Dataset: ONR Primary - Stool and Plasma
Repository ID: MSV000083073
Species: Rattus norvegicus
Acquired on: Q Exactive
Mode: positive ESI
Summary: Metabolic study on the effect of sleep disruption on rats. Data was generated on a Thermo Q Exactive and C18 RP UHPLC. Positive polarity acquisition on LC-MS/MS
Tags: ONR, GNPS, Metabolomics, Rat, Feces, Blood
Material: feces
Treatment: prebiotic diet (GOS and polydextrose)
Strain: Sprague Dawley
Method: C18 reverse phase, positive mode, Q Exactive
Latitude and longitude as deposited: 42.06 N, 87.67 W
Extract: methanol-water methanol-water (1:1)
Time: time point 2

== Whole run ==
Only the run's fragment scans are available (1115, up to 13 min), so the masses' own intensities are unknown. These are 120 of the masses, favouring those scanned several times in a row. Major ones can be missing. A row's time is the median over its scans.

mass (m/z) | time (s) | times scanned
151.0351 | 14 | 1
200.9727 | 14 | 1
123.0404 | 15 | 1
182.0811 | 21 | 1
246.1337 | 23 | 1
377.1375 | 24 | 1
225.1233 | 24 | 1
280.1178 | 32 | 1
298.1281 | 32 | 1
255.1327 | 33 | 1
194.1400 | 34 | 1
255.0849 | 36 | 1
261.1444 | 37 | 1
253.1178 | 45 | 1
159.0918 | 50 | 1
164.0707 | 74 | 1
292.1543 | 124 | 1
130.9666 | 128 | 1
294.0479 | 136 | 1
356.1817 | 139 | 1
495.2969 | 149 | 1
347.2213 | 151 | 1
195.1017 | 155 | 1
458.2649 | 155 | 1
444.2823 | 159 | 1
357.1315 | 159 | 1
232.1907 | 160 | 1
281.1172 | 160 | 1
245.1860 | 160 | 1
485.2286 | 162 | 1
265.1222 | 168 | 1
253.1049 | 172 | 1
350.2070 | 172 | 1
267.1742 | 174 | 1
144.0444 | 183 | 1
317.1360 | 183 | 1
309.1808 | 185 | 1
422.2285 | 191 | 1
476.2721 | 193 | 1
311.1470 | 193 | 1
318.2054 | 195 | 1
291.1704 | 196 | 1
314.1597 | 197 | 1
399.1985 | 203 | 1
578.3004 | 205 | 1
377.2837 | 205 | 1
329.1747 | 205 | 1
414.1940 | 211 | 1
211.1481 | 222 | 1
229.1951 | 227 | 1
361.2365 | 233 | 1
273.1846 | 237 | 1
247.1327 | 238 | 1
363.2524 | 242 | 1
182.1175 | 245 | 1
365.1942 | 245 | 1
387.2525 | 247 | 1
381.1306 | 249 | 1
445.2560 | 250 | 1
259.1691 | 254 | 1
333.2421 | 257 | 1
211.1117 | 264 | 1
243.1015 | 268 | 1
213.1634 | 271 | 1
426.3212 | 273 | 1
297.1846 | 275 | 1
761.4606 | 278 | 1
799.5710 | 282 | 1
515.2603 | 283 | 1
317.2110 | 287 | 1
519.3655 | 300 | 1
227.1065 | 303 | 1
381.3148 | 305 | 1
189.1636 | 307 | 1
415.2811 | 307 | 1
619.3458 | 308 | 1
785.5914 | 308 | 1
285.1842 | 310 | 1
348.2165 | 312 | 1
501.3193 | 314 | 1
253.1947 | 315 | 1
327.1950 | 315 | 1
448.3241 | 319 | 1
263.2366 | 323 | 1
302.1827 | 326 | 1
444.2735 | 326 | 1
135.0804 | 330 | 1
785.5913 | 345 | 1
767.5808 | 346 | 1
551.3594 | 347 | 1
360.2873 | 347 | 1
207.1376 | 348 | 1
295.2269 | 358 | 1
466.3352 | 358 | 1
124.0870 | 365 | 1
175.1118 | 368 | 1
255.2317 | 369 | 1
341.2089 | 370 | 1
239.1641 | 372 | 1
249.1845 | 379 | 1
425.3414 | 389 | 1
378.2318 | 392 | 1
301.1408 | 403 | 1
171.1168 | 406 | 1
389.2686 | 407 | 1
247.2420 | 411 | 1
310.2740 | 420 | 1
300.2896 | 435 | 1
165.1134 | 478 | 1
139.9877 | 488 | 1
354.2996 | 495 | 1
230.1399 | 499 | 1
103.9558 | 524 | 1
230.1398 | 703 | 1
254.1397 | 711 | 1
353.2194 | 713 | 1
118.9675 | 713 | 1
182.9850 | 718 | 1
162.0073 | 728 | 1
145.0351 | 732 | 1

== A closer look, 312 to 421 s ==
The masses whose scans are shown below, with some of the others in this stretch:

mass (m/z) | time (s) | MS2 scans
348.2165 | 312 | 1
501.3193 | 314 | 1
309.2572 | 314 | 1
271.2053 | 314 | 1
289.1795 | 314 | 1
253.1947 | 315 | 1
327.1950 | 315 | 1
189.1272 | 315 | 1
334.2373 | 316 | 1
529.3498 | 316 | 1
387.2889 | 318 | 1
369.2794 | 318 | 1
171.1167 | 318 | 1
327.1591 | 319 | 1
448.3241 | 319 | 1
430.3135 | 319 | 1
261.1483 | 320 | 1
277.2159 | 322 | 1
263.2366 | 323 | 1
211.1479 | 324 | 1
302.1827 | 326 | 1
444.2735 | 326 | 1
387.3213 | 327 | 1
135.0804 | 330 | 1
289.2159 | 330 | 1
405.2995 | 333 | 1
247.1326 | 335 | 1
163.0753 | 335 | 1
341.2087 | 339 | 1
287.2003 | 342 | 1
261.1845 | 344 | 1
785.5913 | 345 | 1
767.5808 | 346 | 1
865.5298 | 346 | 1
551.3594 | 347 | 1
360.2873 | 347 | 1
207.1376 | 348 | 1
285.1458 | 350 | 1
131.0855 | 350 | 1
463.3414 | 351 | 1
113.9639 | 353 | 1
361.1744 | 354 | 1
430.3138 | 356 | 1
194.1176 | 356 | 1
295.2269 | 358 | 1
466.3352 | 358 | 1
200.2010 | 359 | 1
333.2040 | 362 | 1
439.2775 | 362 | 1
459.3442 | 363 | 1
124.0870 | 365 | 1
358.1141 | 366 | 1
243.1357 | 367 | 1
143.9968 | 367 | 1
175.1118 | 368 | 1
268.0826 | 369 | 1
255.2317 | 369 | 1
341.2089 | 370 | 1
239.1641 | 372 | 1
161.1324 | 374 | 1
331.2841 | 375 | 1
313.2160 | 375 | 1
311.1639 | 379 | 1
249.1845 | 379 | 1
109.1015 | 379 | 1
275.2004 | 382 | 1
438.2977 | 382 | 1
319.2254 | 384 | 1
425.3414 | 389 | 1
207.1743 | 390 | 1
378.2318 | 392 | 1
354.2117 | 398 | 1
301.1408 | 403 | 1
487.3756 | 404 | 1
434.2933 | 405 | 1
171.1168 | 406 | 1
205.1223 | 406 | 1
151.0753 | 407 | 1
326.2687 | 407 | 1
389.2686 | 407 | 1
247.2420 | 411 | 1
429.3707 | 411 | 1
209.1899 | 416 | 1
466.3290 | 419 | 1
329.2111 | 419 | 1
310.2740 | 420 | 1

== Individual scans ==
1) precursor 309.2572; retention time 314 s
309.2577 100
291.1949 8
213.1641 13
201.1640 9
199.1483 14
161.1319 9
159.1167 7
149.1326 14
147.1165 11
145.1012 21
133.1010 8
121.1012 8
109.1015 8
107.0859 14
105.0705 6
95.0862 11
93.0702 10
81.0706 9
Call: Ion formula C23H33+; adduct and structure open. Another ion of the same compound would help confirm this. Estimated probability 0.95.
Fragment ions:
- 81.0706 = C6H9+
- 93.0702 = C7H9+
- 95.0862 = C7H11+
- 105.0705 = C8H9+
- 107.0859 = C8H11+
- 109.1015 = C8H13+
- 121.1012 = C9H13+
- 133.1010 = C10H13+
- 145.1012 = C11H13+
- 147.1165 = C11H15+
- 149.1326 = C11H17+
- 159.1167 = C12H15+
- 161.1319 = C12H17+
- 199.1483 = C15H19+
- 201.1640 = C15H21+
- 213.1641 = C16H21+ (loss of C7H12)
- 309.2577 = C23H33+ precursor

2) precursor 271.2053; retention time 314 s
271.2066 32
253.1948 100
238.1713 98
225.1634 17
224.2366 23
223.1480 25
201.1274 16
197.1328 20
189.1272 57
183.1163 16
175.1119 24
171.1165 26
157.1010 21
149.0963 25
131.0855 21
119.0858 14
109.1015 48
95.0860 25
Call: Ion formula C19H27O+; adduct and structure open. May be an in-source fragment. Estimated probability 1.00.
Fragment ions:
- 95.0860 = C7H11+
- 109.1015 = C8H13+
- 119.0858 = C9H11+
- 131.0855 = C10H11+
- 149.0963 = C10H13O+
- 157.1010 = C12H13+
- 171.1165 = C13H15+
- 175.1119 = C12H15O+ (loss of C7H12)
- 183.1163 = C14H15+ (loss of C5H12O)
- 189.1272 = C13H17O+ (loss of C6H10)
- 197.1328 = C15H17+ (loss of C4H10O)
- 201.1274 = C14H17O+ (loss of C5H10)
- 223.1480 = C17H19+
- 225.1634 = C17H21+ (loss of C2H6O)
- 238.1713 = C18H22+•
- 253.1948 = C19H25+ (loss of H2O)
- 271.2066 = C19H27O+ precursor

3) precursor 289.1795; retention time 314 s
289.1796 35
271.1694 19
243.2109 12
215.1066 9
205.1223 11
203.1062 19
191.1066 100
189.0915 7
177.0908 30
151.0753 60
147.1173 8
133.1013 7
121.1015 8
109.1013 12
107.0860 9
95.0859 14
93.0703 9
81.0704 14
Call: Ion formula C18H25O3+; adduct and structure open. Estimated probability 0.99.
Fragment ions:
- 81.0704 = C6H9+
- 93.0703 = C7H9+
- 95.0859 = C7H11+
- 107.0860 = C8H11+
- 109.1013 = C8H13+
- 121.1015 = C9H13+
- 133.1013 = C10H13+
- 147.1173 = C11H15+
- 151.0753 = C9H11O2+
- 177.0908 = C11H13O2+
- 189.0915 = C12H13O2+
- 191.1066 = C12H15O2+ (loss of C6H10O)
- 203.1062 = C13H15O2+ (loss of C5H10O)
- 205.1223 = C13H17O2+ (loss of C5H8O)
- 215.1066 = C14H15O2+ (loss of C4H10O)
- 271.1694 = C18H23O2+ (loss of H2O)
- 289.1796 = C18H25O3+ precursor

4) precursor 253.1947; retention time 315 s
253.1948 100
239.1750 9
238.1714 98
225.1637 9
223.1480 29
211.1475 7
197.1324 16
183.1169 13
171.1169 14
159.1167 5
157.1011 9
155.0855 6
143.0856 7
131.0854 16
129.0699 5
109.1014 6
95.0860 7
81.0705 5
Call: Ion formula C19H25+; adduct and structure open. May be an in-source fragment. Estimated probability 0.99.
Fragment ions:
- 81.0705 = C6H9+
- 95.0860 = C7H11+
- 109.1014 = C8H13+
- 129.0699 = C10H9+
- 131.0854 = C10H11+
- 143.0856 = C11H11+
- 155.0855 = C12H11+ (loss of C7H14)
- 157.1011 = C12H13+ (loss of C7H12)
- 159.1167 = C12H15+ (loss of C7H10)
- 171.1169 = C13H15+ (loss of C6H10)
- 183.1169 = C14H15+ (loss of C5H10)
- 197.1324 = C15H17+ (loss of C4H8)
- 211.1475 = C16H19+ (loss of C3H6)
- 223.1480 = C17H19+ (loss of C2H6)
- 225.1637 = C17H21+ (loss of C2H4)
- 238.1714 = C18H22+•
- 253.1948 = C19H25+ precursor

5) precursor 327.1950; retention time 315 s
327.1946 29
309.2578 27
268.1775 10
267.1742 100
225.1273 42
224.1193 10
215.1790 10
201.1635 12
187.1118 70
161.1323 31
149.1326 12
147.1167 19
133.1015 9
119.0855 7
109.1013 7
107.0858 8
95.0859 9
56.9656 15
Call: Ion formula C21H27O3+; adduct and structure open. Estimated probability 1.00.
Candidates, with the chance of each:
- 0.19 COC(=O)C1(C)CCCC2(C)C1=CC(=O)c1cc(C(C)C)ccc12 as [M+H]+
- 0.13 COC(=O)C1(C)CCCC2(C)c3ccc(C(C)C)cc3C(=O)C(O)C12 as [M+H-H2O]+
- 0.68 not listed
Fragment ions:
- 95.0859 = C7H11+
- 107.0858 = C8H11+
- 109.1013 = C8H13+
- 119.0855 = C9H11+
- 133.1015 = C10H13+
- 147.1167 = C11H15+
- 149.1326 = C11H17+
- 161.1323 = C12H17+
- 187.1118 = C13H15O+
- 201.1635 = C15H21+
- 215.1790 = C16H23+
- 225.1273 = C16H17O+
- 267.1742 = C19H23O+ (loss of C2H4O2)
- 327.1946 = C21H27O3+ precursor

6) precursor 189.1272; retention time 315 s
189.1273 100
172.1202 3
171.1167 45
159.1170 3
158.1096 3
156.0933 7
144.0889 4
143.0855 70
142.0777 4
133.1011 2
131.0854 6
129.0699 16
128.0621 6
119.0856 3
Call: Ion formula C13H17O+; adduct and structure open. Estimated probability 1.00.
Fragment ions:
- 129.0699 = C10H9+ (loss of C3H8O)
- 131.0854 = C10H11+ (loss of C3H6O)
- 143.0855 = C11H11+ (loss of C2H6O)
- 156.0933 = C12H12+•
- 159.1170 = C12H15+ (loss of CH2O)
- 171.1167 = C13H15+ (loss of H2O)
- 189.1273 = C13H17O+ precursor

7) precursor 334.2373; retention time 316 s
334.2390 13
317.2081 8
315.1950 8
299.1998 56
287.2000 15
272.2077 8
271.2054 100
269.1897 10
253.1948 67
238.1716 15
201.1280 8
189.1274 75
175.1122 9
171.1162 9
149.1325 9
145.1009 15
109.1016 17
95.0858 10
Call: Ion formula C20H32NO3+; adduct and structure open. Estimated probability 1.00.
Fragment ions:
- 95.0858 = C7H11+
- 109.1016 = C8H13+
- 145.1009 = C11H13+
- 149.1325 = C11H17+
- 171.1162 = C13H15+
- 175.1122 = C12H15O+
- 189.1274 = C13H17O+
- 201.1280 = C14H17O+
- 238.1716 = C18H22+•
- 253.1948 = C19H25+
- 269.1897 = C19H25O+
- 271.2054 = C19H27O+ (loss of CH5NO2)
- 287.2000 = C19H27O2+ (loss of CH5NO)
- 299.1998 = C20H27O2+ (loss of H2O + NH3)
- 334.2390 = C20H32NO3+ precursor

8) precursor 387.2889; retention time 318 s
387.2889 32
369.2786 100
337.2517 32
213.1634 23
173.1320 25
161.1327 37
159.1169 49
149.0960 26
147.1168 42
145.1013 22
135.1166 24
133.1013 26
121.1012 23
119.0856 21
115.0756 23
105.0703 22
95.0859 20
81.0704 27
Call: Ion formula C25H39O3+; adduct and structure open. Estimated probability 1.00.
Fragment ions:
- 81.0704 = C6H9+
- 95.0859 = C7H11+
- 105.0703 = C8H9+
- 115.0756 = C6H11O2+
- 119.0856 = C9H11+
- 121.1012 = C9H13+
- 133.1013 = C10H13+
- 135.1166 = C10H15+
- 145.1013 = C11H13+
- 147.1168 = C11H15+
- 149.0960 = C10H13O+
- 159.1169 = C12H15+
- 161.1327 = C12H17+
- 173.1320 = C13H17+
- 213.1634 = C16H21+
- 337.2517 = C24H33O+
- 369.2786 = C25H37O2+ (loss of H2O)
- 387.2889 = C25H39O3+ precursor

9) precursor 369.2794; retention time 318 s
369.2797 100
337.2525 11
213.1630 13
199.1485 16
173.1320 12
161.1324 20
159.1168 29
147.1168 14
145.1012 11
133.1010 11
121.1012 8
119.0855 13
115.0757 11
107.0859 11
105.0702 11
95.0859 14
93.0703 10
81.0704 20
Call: Ion formula C25H37O2+; adduct and structure open. Estimated probability 1.00.
Fragment ions:
- 81.0704 = C6H9+
- 93.0703 = C7H9+
- 95.0859 = C7H11+
- 105.0702 = C8H9+
- 107.0859 = C8H11+
- 115.0757 = C6H11O2+
- 119.0855 = C9H11+
- 121.1012 = C9H13+
- 133.1010 = C10H13+
- 145.1012 = C11H13+
- 147.1168 = C11H15+
- 159.1168 = C12H15+
- 161.1324 = C12H17+
- 173.1320 = C13H17+
- 199.1485 = C15H19+
- 337.2525 = C24H33O+ (loss of CH4O)
- 369.2797 = C25H37O2+ precursor

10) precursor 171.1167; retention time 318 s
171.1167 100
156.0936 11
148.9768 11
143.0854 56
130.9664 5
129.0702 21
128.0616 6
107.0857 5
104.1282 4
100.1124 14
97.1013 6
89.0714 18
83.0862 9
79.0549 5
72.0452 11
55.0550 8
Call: Ion formula C13H15+; adduct and structure open. May be an in-source fragment. Estimated probability 0.95.
Fragment ions:
- 55.0550 = C4H7+
- 79.0549 = C6H7+ (loss of C7H8)
- 83.0862 = C6H11+ (loss of C7H4)
- 107.0857 = C8H11+ (loss of C5H4)
- 128.0616 = C10H8+•
- 129.0702 = C10H9+ (loss of C3H6)
- 143.0854 = C11H11+ (loss of C2H4)
- 156.0936 = C12H12+•
- 171.1167 = C13H15+ precursor

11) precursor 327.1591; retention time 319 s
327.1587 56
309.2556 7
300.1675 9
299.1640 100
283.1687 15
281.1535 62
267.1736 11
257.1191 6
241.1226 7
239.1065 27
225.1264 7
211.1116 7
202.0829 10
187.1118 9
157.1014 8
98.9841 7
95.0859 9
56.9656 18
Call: Ion formula C20H23O4+; adduct and structure open. Estimated probability 1.00.
Fragment ions:
- 95.0859 = C7H11+
- 157.1014 = C12H13+
- 187.1118 = C13H15O+
- 211.1116 = C15H15O+
- 239.1065 = C16H15O2+ (loss of C4H8O2)
- 241.1226 = C16H17O2+ (loss of C4H6O2)
- 281.1535 = C19H21O2+ (loss of CH2O2)
- 283.1687 = C19H23O2+ (loss of CO2)
- 299.1640 = C19H23O3+ (loss of CO)
- 327.1587 = C20H23O4+ precursor

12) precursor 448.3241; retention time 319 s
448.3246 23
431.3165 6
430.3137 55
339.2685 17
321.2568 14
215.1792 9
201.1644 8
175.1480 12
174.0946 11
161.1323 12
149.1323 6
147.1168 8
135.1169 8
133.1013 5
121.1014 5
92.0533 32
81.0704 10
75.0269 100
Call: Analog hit: Met-CDCA | CSCCC(NC(=O)CCC(C)C1CCC2C3C(O)CC4CC(O)CCC4(C)C3CCC12C)C(=O)O | [M+H-H2O]+ | delta -58.0055 | -C2H2O2. 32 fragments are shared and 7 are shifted. Ion formula C27H46NO2S+. The scaffold is a hypothesis.
Fragment ions:
- 75.0269 = C3H7S+
- 81.0704 = C6H9+
- 92.0533 = C3H10NS+
- 121.1014 = C9H13+
- 133.1013 = C10H13+
- 135.1169 = C10H15+
- 147.1168 = C11H15+
- 149.1323 = C11H17+
- 161.1323 = C12H17+
- 174.0946 = C8H16NOS+
- 175.1480 = C13H19+
- 201.1644 = C15H21+
- 215.1792 = C16H23+
- 321.2568 = C24H33+
- 339.2685 = C24H35O+
- 430.3137 = C27H44NOS+ (loss of H2O)
- 448.3246 = C27H46NO2S+ precursor

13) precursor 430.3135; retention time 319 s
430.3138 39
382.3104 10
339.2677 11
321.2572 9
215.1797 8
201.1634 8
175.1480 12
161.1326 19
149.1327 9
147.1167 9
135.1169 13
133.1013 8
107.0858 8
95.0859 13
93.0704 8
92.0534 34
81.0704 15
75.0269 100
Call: Best ion formula, uncertain: C27H44NOS+. Estimated probability 0.81.
Fragment ions:
- 75.0269 = C3H7S+
- 81.0704 = C6H9+
- 92.0534 = C3H10NS+
- 93.0704 = C7H9+
- 95.0859 = C7H11+
- 107.0858 = C8H11+
- 133.1013 = C10H13+
- 135.1169 = C10H15+
- 147.1167 = C11H15+
- 149.1327 = C11H17+
- 161.1326 = C12H17+
- 175.1480 = C13H19+
- 201.1634 = C15H21+
- 215.1797 = C16H23+
- 321.2572 = C24H33+
- 339.2677 = C24H35O+ (loss of C3H9NS)
- 382.3104 = C26H40NO+ (loss of CH4S)
- 430.3138 = C27H44NOS+ precursor

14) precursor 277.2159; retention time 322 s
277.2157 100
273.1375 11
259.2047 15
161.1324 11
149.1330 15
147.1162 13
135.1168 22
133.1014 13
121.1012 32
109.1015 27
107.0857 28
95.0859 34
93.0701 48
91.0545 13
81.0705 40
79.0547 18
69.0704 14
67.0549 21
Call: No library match. No formula scored well. Mass differences fit H2O to 259.2047. Low-mass fragments fit 161.1324 C12H17+, 149.1330 C11H17+, 135.1168 C10H15+, 133.1014 C10H13+, 121.1012 C9H13+, 109.1015 C8H13+, 107.0857 C8H11+, 95.0859 C7H11+, 93.0701 C7H9+, 91.0545 C7H7+, 81.0705 C6H9+, 79.0547 C6H7+, 69.0704 C5H9+. Possible markers: 91.0545 (benzyl or tropylium).

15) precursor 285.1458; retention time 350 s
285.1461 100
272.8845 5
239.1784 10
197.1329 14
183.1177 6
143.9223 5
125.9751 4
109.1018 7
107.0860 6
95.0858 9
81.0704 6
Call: Best ion formula, uncertain: C16H22NaO3+. Estimated probability 0.65.
Fragment ions:
- 81.0704 = C6H9+
- 95.0858 = C7H11+
- 107.0860 = C8H11+
- 109.1018 = C8H13+
- 183.1177 = C14H15+
- 197.1329 = C15H17+
- 285.1461 = C16H22NaO3+ precursor

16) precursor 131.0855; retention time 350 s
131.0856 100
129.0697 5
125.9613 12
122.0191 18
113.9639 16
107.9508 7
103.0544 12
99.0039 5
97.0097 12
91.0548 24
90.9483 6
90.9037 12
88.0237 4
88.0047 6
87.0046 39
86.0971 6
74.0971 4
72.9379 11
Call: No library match. No formula scored well. Mass differences fit C2H4 to 103.0544. Low-mass fragments fit 129.0697 C10H9+, 103.0544 C8H7+, 91.0548 C7H7+. Possible markers: 91.0548 (benzyl or tropylium).

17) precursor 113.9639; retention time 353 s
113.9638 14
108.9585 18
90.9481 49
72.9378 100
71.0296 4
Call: Probably not a sample metabolite as such: iron adduct ion, FeC2H4NO+. Estimated probability 0.97.

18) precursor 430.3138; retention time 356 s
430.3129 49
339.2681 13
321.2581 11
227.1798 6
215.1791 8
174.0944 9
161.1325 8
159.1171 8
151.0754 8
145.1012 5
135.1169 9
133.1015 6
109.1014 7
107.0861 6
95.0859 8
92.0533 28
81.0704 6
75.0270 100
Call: Likely formula C27H47NO3S ([M+H-2H2O]+, ion C27H44NOS+). Estimated probability 0.79.
Candidates for C27H47NO3S [M+H-2H2O]+, with the chance of each:
- 0.24 CSCCNC(=O)CCC(C)C1CCC2C3C(O)CC4CC(O)CCC4(C)C3CCC12C
- 0.11 CSCCNC(=O)CCC(C)C1CCC2C3CC(O)C4CC(O)CCC4(C)C3CCC12C (in silico)
- 0.04 CSCCNC(=O)CCC(C)C1CCC2C3CCC4CC(O)CCC4(C)C3CC(O)C12C
- 0.61 not listed
Fragment ions:
- 75.0270 = C3H7S+
- 81.0704 = C6H9+
- 92.0533 = C3H10NS+
- 95.0859 = C7H11+
- 107.0861 = C8H11+
- 109.1014 = C8H13+
- 133.1015 = C10H13+
- 135.1169 = C10H15+
- 145.1012 = C11H13+
- 159.1171 = C12H15+
- 161.1325 = C12H17+
- 174.0944 = C8H16NOS+
- 215.1791 = C16H23+
- 227.1798 = C17H23+
- 321.2581 = C24H33+
- 339.2681 = C24H35O+ (loss of C3H9NS)
- 430.3129 = C27H44NOS+ precursor

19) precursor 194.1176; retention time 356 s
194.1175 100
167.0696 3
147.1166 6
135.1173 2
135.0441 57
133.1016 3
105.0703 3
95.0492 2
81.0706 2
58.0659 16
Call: [M]+ of C11H16NO2; best candidate, uncertain: (4-carboxyphenyl)methyl-trimethylazanium, C[N+](C)(C)Cc1ccc(C(=O)O)cc1. Estimated probability 0.55.
Candidates for C11H16NO2 [M]+, with the chance of each:
- 0.55 (4-carboxyphenyl)methyl-trimethylazanium, C[N+](C)(C)Cc1ccc(C(=O)O)cc1
- 0.06 (3-carboxyphenyl)methyl-trimethylazanium, C[N+](C)(C)Cc1cccc(C(=O)O)c1
- 0.39 not listed
Fragment ions:
- 58.0659 = C3H8N+
- 81.0706 = C6H9+
- 95.0492 = C6H7O+ (loss of C5H9NO)
- 105.0703 = C8H9+ (loss of C3H7NO2)
- 133.1016 = C10H13+ (loss of CH3NO2)
- 135.0441 = C8H7O2+ (loss of C3H9N)
- 135.1173 = C10H15+ (loss of CHNO2)
- 194.1175 = C11H16NO2+ precursor

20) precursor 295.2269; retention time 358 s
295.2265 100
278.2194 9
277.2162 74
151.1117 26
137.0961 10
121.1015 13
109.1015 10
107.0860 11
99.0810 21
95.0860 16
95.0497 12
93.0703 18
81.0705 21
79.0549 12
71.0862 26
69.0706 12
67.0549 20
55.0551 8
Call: Likely formula C18H30O3 ([M+H]+, ion C18H31O3+). Estimated probability 0.96.
Fragment ions:
- 55.0551 = C4H7+
- 67.0549 = C5H7+
- 69.0706 = C5H9+
- 71.0862 = C5H11+
- 79.0549 = C6H7+
- 81.0705 = C6H9+
- 93.0703 = C7H9+
- 95.0497 = C6H7O+
- 95.0860 = C7H11+
- 99.0810 = C6H11O+
- 107.0860 = C8H11+
- 109.1015 = C8H13+
- 121.1015 = C9H13+
- 137.0961 = C9H13O+
- 151.1117 = C10H15O+
- 277.2162 = C18H29O2+ (loss of H2O)
- 295.2265 = C18H31O3+ precursor

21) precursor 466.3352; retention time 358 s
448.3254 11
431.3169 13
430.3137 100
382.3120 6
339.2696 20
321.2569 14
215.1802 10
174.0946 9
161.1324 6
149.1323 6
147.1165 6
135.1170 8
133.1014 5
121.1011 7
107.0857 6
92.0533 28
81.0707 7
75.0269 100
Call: Appears at about the same time as scan 18, and the two masses fit one molecule, C27H47NO3S, as [M+H-2H2O]+ there and [M+H]+ here. [M+H]+ of C27H47NO3S; a weak lead is CSCCNC(=O)CCC(C)C1CCC2C3CCC4CC(O)CCC4(C)C3CC(O)C12C or something close to it. Estimated probability 0.52.
Candidates for C27H47NO3S [M+H]+, with the chance of each:
- 0.25 CSCCNC(=O)CCC(C)C1CCC2C3CCC4CC(O)CCC4(C)C3CC(O)C12C
- 0.19 CSCCNC(=O)CCC(C)C1CCC2C3C(O)CC4CC(O)CCC4(C)C3CCC12C
- 0.56 not listed
Fragment ions:
- 75.0269 = C3H7S+
- 81.0707 = C6H9+
- 92.0533 = C3H10NS+
- 107.0857 = C8H11+
- 121.1011 = C9H13+
- 133.1014 = C10H13+
- 135.1170 = C10H15+
- 147.1165 = C11H15+
- 149.1323 = C11H17+
- 161.1324 = C12H17+
- 174.0946 = C8H16NOS+
- 215.1802 = C16H23+
- 321.2569 = C24H33+
- 339.2696 = C24H35O+
- 382.3120 = C26H40NO+
- 430.3137 = C27H44NOS+ (loss of 2 H2O)
- 448.3254 = C27H46NO2S+ (loss of H2O)

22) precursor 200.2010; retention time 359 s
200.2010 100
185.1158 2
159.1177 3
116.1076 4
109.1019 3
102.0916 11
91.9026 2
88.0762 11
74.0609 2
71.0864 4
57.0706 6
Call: Likely Dodecanamide, CCCCCCCCCCCC(N)=O or a close isomer (C12H25NO, [M+H]+). Estimated probability 0.77.
Fragment ions:
- 57.0706 = C4H9+
- 71.0864 = C5H11+
- 74.0609 = C3H8NO+
- 88.0762 = C4H10NO+
- 102.0916 = C5H12NO+ (loss of C7H14)
- 109.1019 = C8H13+
- 116.1076 = C6H14NO+ (loss of C6H12)
- 200.2010 = C12H26NO+ precursor

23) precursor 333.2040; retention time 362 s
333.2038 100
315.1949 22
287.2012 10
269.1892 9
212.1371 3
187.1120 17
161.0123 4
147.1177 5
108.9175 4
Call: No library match. No formula scored well. Mass differences fit H2O to 315.1949, CH2O2 + H2O to 269.1892.

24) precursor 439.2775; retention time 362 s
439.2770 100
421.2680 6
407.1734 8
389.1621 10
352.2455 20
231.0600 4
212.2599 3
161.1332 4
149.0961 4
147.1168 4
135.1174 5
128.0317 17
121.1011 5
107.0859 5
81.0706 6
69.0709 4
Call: Likely formula C21H40N2O6 ([M+Na]+, ion C21H40N2NaO6+). Estimated probability 0.89.
Fragment ions:
- 69.0709 = C5H9+
- 81.0706 = C6H9+
- 107.0859 = C8H11+
- 121.1011 = C9H13+
- 128.0317 = C3H7NNaO3+
- 135.1174 = C10H15+
- 147.1168 = C11H15+
- 149.0961 = C10H13O+
- 161.1332 = C12H17+
- 352.2455 = C18H35NNaO4+ (loss of C3H5NO2)
- 421.2680 = C21H38N2NaO5+ (loss of H2O)
- 439.2770 = C21H40N2NaO6+ precursor

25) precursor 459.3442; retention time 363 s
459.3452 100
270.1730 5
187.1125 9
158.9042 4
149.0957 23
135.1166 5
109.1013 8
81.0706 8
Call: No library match. Candidate ion formulas, none certain: C27H48NaO4+ 0.09. Low-mass fragments fit 135.1166 C10H15+, 109.1013 C8H13+.

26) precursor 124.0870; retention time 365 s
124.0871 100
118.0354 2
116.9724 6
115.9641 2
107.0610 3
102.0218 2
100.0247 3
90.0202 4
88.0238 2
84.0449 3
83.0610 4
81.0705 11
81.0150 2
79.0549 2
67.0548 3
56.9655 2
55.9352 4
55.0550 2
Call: Best ion formula, uncertain: C6H10N3+.

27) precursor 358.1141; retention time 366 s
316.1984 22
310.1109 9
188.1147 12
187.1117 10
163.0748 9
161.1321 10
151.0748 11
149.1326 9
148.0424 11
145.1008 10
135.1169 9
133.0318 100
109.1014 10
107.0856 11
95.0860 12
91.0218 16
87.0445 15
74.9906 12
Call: Best ion formula, uncertain: C16H24NO4S2+. Estimated probability 0.54.
Fragment ions:
- 74.9906 = C2H3OS+
- 87.0445 = C4H7O2+
- 91.0218 = C3H7OS+
- 95.0860 = C7H11+
- 107.0856 = C8H11+
- 109.1014 = C8H13+
- 133.0318 = C5H9O2S+
- 135.1169 = C10H15+
- 145.1008 = C11H13+
- 148.0424 = C5H10NO2S+
- 149.1326 = C11H17+
- 151.0748 = C9H11O2+
- 161.1321 = C12H17+
- 163.0748 = C10H11O2+
- 187.1117 = C13H15O+
- 310.1109 = C15H20NO4S+ (loss of CH4S)

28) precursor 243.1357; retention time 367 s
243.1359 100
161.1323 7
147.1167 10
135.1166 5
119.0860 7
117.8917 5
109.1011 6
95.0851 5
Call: Likely formula C14H20O2 ([M+Na]+, ion C14H20NaO2+). Estimated probability 0.71.
Candidates for C14H20O2 [M+Na]+, with the chance of each:
- 0.28 2-Phenylethyl hexanoate, CCCCCC(=O)OCCc1ccccc1
- 0.72 not listed
Fragment ions:
- 95.0851 = C7H11+
- 109.1011 = C8H13+
- 119.0860 = C9H11+
- 135.1166 = C10H15+
- 147.1167 = C11H15+ (loss of C3H5NaO2)
- 161.1323 = C12H17+ (loss of C2H3NaO2)
- 243.1359 = C14H20NaO2+ precursor

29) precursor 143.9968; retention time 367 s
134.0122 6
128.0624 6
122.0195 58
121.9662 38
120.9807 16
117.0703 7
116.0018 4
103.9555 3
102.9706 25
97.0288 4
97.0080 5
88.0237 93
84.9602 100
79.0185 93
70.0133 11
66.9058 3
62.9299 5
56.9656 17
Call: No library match. No formula scored well. Low-mass fragments fit 79.0185 C5H3O+.

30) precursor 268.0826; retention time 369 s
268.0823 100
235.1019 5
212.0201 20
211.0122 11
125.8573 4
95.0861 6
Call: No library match. Candidate ion formulas, none certain: C13H18NOS2+ 0.80. If right, neutral C13H17NOS2, [M+H]+. If C13H18NOS2+: assigned ions: 212.0201 C9H10NOS2+, 95.0861 C7H11+. Mass differences fit C4H8 to 212.0201.

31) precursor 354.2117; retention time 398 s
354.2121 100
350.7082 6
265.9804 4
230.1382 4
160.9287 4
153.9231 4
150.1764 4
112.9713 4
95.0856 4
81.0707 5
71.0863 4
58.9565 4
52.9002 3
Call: Best ion formula, uncertain: C21H30NaO3+. What was isolated is the M+1 isotope of that ion.

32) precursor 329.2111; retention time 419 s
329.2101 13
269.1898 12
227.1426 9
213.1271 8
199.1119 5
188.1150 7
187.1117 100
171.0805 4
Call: Ion formula C21H29O3+; adduct and structure open. Estimated probability 1.00.
Fragment ions:
- 171.0805 = C12H11O+
- 187.1117 = C13H15O+
- 199.1119 = C14H15O+
- 213.1271 = C15H17O+
- 227.1426 = C16H19O+
- 269.1898 = C19H25O+ (loss of C2H4O2)
- 329.2101 = C21H29O3+ precursor

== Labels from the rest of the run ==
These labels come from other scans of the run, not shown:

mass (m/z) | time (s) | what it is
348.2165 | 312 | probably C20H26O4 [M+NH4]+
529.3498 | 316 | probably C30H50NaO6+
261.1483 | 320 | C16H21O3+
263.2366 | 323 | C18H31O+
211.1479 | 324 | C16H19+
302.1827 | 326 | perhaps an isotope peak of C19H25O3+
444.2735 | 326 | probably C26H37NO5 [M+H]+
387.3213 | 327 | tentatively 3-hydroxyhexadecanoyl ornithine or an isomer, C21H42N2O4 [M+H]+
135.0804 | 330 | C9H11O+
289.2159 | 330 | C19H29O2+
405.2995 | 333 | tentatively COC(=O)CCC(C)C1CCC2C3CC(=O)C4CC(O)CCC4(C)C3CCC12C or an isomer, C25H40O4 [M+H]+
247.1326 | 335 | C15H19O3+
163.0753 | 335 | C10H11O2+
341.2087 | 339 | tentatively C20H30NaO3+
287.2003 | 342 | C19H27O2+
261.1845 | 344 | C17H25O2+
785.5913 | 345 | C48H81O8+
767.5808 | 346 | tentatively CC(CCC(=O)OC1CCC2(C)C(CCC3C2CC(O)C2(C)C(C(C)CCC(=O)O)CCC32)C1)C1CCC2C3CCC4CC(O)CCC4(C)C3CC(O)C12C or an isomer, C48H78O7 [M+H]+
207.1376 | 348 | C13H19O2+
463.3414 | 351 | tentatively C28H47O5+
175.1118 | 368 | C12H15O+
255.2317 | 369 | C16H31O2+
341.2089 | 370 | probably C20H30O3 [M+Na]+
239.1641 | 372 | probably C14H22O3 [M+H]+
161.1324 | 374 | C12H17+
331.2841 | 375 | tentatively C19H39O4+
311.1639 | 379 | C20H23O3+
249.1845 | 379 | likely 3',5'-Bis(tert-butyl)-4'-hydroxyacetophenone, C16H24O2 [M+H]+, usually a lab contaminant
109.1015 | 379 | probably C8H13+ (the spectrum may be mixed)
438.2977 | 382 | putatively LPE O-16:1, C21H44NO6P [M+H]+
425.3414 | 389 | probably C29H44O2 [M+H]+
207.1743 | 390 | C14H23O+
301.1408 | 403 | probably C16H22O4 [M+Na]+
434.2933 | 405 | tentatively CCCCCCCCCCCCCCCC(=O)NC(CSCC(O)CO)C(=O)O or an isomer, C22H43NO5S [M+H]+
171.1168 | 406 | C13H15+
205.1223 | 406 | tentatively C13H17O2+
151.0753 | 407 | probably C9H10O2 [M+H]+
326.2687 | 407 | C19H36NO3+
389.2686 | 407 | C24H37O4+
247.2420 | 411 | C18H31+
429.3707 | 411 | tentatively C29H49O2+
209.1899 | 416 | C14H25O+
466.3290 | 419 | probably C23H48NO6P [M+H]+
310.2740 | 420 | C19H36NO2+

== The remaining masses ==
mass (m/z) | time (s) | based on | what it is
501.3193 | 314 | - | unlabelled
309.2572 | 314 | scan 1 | probably C23H33+
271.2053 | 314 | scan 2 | C19H27O+
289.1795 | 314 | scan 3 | C18H25O3+
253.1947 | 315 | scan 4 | C19H25+
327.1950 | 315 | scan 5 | C21H27O3+
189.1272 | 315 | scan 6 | C13H17O+
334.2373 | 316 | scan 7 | C20H32NO3+
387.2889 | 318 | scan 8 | C25H39O3+
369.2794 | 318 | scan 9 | C25H37O2+
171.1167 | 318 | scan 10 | C13H15+
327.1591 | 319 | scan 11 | C20H23O4+
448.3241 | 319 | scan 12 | C27H46NO2S+
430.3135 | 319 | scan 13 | tentatively C27H44NOS+
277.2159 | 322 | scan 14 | unlabelled
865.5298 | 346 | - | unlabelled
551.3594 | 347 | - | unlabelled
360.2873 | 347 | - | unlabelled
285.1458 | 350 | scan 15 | tentatively C16H22NaO3+
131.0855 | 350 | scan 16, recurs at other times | unlabelled (perhaps background, or a peak's tail)
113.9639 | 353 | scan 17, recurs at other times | probably an iron adduct ion (perhaps background, or a peak's tail)
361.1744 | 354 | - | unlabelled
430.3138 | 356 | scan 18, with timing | probably [M+H-2H2O]+ of the molecule that gives 466.3352 (C27H47NO3S)
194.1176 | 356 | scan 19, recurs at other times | tentatively (4-carboxyphenyl)methyl-trimethylazanium, C11H16NO2 [M]+, usually a lab contaminant (perhaps background, or a peak's tail)
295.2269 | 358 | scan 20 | probably C18H30O3 [M+H]+
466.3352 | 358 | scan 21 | tentatively CSCCNC(=O)CCC(C)C1CCC2C3CCC4CC(O)CCC4(C)C3CC(O)C12C or an isomer, C27H47NO3S [M+H]+
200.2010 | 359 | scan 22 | likely Dodecanamide or an isomer, C12H25NO [M+H]+, usually a lab contaminant
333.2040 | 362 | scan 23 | unlabelled
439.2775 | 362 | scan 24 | probably C21H40N2O6 [M+Na]+
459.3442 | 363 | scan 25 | unlabelled
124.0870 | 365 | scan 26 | tentatively C6H10N3+
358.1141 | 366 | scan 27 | tentatively C16H24NO4S2+
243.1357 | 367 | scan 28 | probably C14H20O2 [M+Na]+
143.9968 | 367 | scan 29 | unlabelled
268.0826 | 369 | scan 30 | unlabelled
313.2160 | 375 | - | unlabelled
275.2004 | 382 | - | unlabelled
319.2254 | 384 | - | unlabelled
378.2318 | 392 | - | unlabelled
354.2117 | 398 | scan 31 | perhaps an isotope peak of C21H30NaO3+
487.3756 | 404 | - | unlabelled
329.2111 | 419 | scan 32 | C21H29O3+

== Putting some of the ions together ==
- At 358 s, 2 masses probably come from one molecule, tentatively CSCCNC(=O)CCC(C)C1CCC2C3CCC4CC(O)CCC4(C)C3CC(O)C12C or an isomer (C27H47NO3S): 466.3352 [M+H]+ and 430.3138 [M+H-2H2O]+.